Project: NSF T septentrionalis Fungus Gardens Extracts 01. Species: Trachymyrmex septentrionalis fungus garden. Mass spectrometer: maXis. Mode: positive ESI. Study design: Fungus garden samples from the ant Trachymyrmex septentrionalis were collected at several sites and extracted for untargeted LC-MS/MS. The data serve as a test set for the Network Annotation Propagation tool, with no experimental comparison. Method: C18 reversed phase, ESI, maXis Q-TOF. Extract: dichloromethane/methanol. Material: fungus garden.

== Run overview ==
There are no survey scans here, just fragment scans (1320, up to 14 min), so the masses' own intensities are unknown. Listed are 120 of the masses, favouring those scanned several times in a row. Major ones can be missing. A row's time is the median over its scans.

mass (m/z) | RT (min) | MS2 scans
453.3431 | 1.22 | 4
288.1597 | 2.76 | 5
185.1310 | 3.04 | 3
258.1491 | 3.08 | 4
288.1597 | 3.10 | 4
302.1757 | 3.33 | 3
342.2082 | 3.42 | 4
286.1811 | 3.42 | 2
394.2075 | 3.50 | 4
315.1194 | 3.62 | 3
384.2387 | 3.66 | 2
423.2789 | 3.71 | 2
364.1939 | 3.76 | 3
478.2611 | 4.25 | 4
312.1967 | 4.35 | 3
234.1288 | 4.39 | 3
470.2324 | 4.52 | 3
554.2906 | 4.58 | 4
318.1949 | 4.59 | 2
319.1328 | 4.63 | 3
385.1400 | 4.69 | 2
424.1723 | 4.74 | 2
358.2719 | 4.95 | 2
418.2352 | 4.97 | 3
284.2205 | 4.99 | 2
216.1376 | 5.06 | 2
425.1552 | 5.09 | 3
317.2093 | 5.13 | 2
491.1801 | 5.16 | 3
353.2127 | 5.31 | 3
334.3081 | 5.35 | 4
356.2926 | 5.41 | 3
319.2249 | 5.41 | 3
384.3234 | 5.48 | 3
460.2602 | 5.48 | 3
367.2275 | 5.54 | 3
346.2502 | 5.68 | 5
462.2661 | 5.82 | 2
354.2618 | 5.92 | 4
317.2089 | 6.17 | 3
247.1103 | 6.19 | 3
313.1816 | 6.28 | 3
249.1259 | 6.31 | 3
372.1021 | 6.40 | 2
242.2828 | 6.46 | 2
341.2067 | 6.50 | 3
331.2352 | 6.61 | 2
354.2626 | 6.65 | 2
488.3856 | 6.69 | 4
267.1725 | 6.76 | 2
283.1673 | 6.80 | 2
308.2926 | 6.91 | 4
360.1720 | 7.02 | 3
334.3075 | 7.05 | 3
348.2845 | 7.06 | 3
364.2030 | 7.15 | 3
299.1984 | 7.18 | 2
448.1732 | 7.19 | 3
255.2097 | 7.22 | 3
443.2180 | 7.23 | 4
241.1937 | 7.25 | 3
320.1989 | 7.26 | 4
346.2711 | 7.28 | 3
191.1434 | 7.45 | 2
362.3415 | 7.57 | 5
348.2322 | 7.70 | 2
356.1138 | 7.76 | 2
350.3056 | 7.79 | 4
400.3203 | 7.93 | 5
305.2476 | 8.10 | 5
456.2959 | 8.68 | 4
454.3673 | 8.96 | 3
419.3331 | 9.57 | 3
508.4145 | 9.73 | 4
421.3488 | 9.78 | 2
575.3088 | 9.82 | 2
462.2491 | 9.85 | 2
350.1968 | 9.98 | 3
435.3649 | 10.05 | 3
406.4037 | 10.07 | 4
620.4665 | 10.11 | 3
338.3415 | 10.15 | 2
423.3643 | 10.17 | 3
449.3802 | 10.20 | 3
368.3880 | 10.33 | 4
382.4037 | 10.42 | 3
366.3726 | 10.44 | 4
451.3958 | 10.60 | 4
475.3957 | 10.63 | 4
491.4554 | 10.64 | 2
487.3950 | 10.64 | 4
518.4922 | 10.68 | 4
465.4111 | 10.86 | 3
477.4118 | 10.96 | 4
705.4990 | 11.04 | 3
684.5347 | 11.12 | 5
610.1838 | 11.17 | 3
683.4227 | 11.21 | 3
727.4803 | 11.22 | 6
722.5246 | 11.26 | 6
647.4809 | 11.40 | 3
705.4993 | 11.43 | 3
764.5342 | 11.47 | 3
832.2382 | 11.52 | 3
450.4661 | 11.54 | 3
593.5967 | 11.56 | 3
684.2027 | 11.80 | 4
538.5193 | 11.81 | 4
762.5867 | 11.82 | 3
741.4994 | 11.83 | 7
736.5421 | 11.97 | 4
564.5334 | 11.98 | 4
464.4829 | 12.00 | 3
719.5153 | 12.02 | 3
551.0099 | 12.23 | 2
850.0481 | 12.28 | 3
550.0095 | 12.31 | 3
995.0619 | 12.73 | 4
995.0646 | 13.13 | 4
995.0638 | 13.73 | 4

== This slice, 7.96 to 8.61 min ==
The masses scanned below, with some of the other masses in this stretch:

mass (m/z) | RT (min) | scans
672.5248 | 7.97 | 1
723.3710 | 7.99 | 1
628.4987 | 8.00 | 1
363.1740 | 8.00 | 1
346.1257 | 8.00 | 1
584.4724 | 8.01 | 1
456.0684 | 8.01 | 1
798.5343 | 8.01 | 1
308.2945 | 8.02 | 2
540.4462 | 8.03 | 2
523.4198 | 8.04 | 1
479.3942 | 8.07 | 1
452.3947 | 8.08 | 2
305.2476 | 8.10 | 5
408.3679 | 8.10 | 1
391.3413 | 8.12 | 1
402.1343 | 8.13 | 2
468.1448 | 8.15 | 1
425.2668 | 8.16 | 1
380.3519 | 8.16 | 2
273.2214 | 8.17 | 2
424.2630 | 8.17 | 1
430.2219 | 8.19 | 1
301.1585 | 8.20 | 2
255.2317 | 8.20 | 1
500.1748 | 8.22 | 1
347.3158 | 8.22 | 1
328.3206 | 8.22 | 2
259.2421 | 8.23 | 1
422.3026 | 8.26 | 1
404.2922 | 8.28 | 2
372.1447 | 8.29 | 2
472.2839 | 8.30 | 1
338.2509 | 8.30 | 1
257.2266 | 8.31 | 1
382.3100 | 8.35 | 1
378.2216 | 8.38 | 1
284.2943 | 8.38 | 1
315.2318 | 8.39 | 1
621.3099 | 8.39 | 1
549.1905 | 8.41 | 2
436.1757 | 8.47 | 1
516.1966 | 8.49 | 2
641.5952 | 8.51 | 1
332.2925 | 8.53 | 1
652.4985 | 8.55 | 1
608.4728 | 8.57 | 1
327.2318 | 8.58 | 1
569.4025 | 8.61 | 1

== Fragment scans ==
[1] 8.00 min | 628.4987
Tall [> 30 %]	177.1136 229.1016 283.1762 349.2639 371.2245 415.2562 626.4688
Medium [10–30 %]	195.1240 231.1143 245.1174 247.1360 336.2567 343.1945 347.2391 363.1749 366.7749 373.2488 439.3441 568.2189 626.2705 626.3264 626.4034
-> Ion formula probably C32H70NO10+.

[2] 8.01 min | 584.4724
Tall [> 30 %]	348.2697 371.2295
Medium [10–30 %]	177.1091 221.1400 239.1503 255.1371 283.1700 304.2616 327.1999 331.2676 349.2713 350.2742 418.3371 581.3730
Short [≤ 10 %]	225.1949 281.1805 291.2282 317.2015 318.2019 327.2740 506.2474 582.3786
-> Ion formula probably C30H66NO9+.

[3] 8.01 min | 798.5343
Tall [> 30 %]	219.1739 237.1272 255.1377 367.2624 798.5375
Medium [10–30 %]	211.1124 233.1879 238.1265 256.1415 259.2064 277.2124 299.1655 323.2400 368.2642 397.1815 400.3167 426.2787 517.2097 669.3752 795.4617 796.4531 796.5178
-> Ion formula probably C42H79NaO10P+. What was isolated is the M+1 isotope of that ion.

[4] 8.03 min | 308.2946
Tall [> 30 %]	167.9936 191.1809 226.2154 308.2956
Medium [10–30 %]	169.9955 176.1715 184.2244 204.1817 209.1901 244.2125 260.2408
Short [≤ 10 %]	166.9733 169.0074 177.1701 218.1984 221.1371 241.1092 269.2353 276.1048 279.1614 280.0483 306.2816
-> Ion formula probably C20H38NO+.

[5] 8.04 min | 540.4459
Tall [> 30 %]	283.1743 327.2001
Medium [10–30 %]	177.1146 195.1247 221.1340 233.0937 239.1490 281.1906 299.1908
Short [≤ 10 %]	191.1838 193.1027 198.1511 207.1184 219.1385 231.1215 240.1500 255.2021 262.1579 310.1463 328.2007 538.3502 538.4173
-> C28H62NO8+; most likely C28H58O8 as [M+NH4]+. No structure assigned.
Annotated peaks: m/z 195.1247 C11H17NO2+•; m/z 219.1385 C14H19O2+; m/z 231.1215 C11H19O5+; m/z 239.1490 C10H23O6+; m/z 283.1743 C12H27O7+; m/z 327.2001 C14H31O8+
Structure candidates for C28H58O8 [M+NH4]+, most likely first: CCCCCCCCCCCCCCOCCOCCOCCOCCOCCOCCOCCO 45%; something else 55%

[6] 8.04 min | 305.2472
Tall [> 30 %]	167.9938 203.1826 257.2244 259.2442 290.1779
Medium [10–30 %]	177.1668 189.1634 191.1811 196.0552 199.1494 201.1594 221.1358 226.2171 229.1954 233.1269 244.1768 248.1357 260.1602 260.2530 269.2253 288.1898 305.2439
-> Ion formula probably C20H33O2+. Much of the strong signal is not assigned to this ion.

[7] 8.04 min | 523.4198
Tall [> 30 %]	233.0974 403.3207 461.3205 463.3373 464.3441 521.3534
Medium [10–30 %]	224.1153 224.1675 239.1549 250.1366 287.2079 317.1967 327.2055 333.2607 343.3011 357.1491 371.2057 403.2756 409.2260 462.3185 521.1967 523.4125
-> Ion formula probably C28H59O8+. This ion alone may not settle the call. Much of the strong signal is not assigned to this ion.

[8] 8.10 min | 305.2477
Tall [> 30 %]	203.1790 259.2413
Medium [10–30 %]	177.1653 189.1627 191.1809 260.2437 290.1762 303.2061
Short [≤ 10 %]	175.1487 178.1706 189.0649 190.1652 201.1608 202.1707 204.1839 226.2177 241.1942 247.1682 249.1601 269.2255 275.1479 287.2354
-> C20H33O2+; most likely C20H32O2 as [M+H]+. No structure assigned.
Annotated peaks: m/z 175.1487 C13H19+; m/z 189.1627 C14H21+; m/z 203.1790 C15H23+; m/z 241.1942 C18H25+; m/z 247.1682 C16H23O2+ loss of C4H10; m/z 259.2413 C19H31+ loss of CH2O2; m/z 269.2255 C20H29+ loss of 2 H2O; m/z 287.2354 C20H31O+ loss of H2O
Structure candidates for C20H32O2 [M+H]+, most likely first: 8(14)-Abietenic acid, CC(C)C1C=C2CCC3C(C)(C(=O)O)CCCC3(C)C2CC1 31%; Dihydroisopimaric acid, CCC1(C)CCC2C(=CCC3C(C)(C(=O)O)CCCC23C)C1 9%; C=CC(C)CCC1(C)C(C)CCC2C3(C)CCCC21OC3=O 3%; something else 57%

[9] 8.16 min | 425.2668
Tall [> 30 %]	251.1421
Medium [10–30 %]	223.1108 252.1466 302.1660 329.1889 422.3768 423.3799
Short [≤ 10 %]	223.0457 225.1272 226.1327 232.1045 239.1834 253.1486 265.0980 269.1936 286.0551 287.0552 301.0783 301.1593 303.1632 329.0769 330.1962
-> Ion formula probably C30H34NO+. What was isolated is the M+1 isotope of that ion.

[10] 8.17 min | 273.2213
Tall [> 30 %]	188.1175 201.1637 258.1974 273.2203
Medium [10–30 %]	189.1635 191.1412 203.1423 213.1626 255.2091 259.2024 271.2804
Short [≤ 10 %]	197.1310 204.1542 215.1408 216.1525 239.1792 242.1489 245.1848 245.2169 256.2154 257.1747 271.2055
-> The ion is C19H29O+.
Annotated peaks: m/z 189.1635 C14H21+ loss of C5H8O; m/z 201.1637 C15H21+ loss of C4H8O; m/z 203.1423 C14H19O+ loss of C5H10; m/z 213.1626 C16H21+ loss of C3H8O; m/z 239.1792 C18H23+; m/z 258.1974 C18H26O+•; m/z 273.2203 C19H29O+ precursor

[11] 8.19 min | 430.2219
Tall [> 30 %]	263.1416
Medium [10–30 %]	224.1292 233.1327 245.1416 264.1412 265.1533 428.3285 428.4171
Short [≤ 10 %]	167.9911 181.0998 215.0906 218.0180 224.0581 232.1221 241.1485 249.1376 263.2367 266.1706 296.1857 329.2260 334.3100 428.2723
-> Ion formula probably C24H32NO6+. This scan alone may not settle the call.
Annotated peaks: m/z 215.0906 C10H15O5+; m/z 233.1327 C18H17+; m/z 245.1416 C15H19NO2+•; m/z 263.1416 C19H19O+; m/z 296.1857 C16H26NO4+

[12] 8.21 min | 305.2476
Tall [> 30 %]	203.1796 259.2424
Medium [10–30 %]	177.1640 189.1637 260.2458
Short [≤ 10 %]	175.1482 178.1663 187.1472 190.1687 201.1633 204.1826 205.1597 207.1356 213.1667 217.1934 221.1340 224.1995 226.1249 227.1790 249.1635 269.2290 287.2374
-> The ion is C20H33O2+.
Annotated peaks: m/z 175.1482 C13H19+; m/z 177.1640 C13H21+; m/z 187.1472 C14H19+; m/z 189.1637 C14H21+; m/z 203.1796 C15H23+; m/z 259.2424 C19H31+ loss of CH2O2; m/z 287.2374 C20H31O+ loss of H2O

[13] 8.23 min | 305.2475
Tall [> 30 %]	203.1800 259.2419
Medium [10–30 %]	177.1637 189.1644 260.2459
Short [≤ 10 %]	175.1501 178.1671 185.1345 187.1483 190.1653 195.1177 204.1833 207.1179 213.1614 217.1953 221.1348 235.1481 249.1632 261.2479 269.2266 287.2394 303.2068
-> C20H33O2+; most likely C20H32O2 as [M+H]+. No structure assigned.
Annotated peaks: m/z 177.1637 C13H21+; m/z 189.1644 C14H21+; m/z 203.1800 C15H23+; m/z 217.1953 C16H25+ loss of C4H8O2; m/z 259.2419 C19H31+ loss of CH2O2; m/z 269.2266 C20H29+ loss of 2 H2O
Structure candidates for C20H32O2 [M+H]+, most likely first: 8(14)-Abietenic acid, CC(C)C1C=C2CCC3C(C)(C(=O)O)CCCC3(C)C2CC1 31%; Dihydroisopimaric acid, CCC1(C)CCC2C(=CCC3C(C)(C(=O)O)CCCC23C)C1 9%; C=CC(C)CCC1(C)C(C)CCC2C3(C)CCCC21OC3=O 3%; something else 57%

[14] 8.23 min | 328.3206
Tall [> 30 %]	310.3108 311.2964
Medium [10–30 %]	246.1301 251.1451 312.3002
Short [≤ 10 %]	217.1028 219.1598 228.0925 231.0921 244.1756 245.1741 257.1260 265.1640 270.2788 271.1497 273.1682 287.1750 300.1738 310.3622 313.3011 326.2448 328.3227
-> Tentatively NAE 18:0, CCCCCCCCCCCCCCCCCC(=O)NCCO or a related isomer (C20H41NO2, [M+H]+).

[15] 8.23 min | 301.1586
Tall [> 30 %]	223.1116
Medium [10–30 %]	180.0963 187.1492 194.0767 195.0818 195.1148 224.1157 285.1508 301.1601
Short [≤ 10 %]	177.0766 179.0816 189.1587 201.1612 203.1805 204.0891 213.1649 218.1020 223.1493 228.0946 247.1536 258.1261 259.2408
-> C22H21O+; most likely C22H20O as [M+H]+. No structure assigned. This scan alone may not settle the call.
Annotated peaks: m/z 223.1116 C16H15O+ loss of C6H6; m/z 301.1601 C22H21O+ precursor

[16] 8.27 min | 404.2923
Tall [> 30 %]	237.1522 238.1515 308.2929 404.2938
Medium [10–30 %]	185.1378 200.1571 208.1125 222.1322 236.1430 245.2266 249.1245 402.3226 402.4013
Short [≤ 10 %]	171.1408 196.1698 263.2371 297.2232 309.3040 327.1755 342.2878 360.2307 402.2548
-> Ion formula probably C26H39NNaO+. This ion alone may not settle the call.

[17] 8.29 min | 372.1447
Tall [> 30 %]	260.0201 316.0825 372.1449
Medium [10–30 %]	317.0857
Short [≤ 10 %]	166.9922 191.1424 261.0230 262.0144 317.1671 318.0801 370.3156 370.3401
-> C21H26NOS2+; most likely C21H25NOS2 as [M+H]+. No structure assigned.
Annotated peaks: m/z 191.1424 C13H19O+; m/z 260.0201 C13H10NOS2+; m/z 316.0825 C17H18NOS2+ loss of C4H8; m/z 372.1449 C21H26NOS2+ precursor
Structure candidates for C21H25NOS2 [M+H]+, most likely first: CC(C)(C)c1cc(Sc2nc3ccccc3s2)cc(C(C)(C)C)c1O (in silico) 19%; CC(C)(C)c1cc(Sc2nc3ccccc3s2)c(O)c(C(C)(C)C)c1 (in silico) 4%; something else 77%

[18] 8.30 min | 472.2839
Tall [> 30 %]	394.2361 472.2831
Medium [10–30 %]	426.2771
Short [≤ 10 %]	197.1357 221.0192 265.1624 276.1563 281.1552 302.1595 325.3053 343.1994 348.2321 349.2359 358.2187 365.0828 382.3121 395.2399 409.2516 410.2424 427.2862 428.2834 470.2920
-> Losses from the precursor: CH2O2 to 426.2771, C6H6 to 394.2361. Formula candidates: C23H42N3O5S+, score 0.39. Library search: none.

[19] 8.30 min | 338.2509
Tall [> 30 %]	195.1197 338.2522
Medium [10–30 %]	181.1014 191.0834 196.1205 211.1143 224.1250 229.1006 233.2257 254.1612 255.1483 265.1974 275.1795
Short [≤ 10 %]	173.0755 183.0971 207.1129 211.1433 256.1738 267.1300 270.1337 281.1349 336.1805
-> Ion formula probably C20H36NOS+.

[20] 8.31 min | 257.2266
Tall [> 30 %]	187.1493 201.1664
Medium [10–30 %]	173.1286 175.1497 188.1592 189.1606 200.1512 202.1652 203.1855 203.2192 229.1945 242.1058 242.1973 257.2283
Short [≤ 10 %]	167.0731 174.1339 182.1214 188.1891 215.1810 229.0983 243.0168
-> Ion formula probably C19H29+. Possibly formed in the source. Much of the strong signal is not assigned to this ion.

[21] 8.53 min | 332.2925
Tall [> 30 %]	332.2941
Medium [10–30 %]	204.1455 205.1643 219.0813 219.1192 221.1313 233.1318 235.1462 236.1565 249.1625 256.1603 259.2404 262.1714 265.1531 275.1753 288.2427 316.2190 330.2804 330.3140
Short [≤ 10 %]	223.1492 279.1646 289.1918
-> Ion formula probably C20H39NNaO+. This ion alone may not settle the call. Much of the strong signal is not assigned to this ion.

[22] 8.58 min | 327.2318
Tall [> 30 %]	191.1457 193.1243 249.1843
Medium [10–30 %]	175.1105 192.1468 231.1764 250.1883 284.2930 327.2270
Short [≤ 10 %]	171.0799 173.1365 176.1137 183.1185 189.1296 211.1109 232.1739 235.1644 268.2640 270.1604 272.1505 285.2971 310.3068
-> Ion formula probably C22H31O2+. Much of the strong signal is not assigned to this ion.

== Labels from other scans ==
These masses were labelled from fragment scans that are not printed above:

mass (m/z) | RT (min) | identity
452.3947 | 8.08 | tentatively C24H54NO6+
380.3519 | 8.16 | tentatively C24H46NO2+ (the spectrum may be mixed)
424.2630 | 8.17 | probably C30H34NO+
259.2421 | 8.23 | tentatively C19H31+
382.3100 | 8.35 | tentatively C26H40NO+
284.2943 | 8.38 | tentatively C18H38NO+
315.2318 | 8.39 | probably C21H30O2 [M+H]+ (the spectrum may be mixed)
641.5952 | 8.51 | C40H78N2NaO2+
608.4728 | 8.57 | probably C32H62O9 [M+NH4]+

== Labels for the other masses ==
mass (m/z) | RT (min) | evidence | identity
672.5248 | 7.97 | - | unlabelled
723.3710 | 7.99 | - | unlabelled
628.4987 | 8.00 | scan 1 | tentatively C32H70NO10+
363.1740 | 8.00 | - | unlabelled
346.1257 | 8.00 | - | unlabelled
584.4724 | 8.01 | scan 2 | tentatively C30H66NO9+
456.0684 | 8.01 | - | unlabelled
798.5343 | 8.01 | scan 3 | perhaps an isotope peak of C42H79NaO10P+
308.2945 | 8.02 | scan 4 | tentatively C20H38NO+
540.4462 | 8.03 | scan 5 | probably C28H58O8 [M+NH4]+
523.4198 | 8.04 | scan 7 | tentatively C28H59O8+ (the spectrum may be mixed)
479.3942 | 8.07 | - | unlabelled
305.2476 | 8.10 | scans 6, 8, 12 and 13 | probably C20H32O2 [M+H]+
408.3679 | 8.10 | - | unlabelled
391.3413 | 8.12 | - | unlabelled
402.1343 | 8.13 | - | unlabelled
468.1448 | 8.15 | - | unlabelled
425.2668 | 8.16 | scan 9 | perhaps an isotope peak of C30H34NO+
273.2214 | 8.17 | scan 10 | C19H29O+
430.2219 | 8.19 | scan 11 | tentatively C24H32NO6+
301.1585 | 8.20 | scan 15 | probably C22H20O [M+H]+
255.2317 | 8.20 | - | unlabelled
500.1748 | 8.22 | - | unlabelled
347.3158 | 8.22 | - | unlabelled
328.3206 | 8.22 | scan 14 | tentatively NAE 18:0 or an isomer, C20H41NO2 [M+H]+
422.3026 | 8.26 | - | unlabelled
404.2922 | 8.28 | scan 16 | tentatively C26H39NNaO+
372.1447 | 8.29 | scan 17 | probably C21H25NOS2 [M+H]+
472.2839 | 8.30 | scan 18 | unlabelled
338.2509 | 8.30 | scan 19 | tentatively C20H36NOS+
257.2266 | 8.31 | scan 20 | tentatively C19H29+ (the spectrum may be mixed)
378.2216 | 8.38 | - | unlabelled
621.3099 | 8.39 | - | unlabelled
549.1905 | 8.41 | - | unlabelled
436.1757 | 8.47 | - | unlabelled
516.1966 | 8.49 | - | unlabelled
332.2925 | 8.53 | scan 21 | tentatively C20H39NNaO+ (the spectrum may be mixed)
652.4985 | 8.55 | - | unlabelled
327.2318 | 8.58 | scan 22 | tentatively C22H31O2+ (the spectrum may be mixed)
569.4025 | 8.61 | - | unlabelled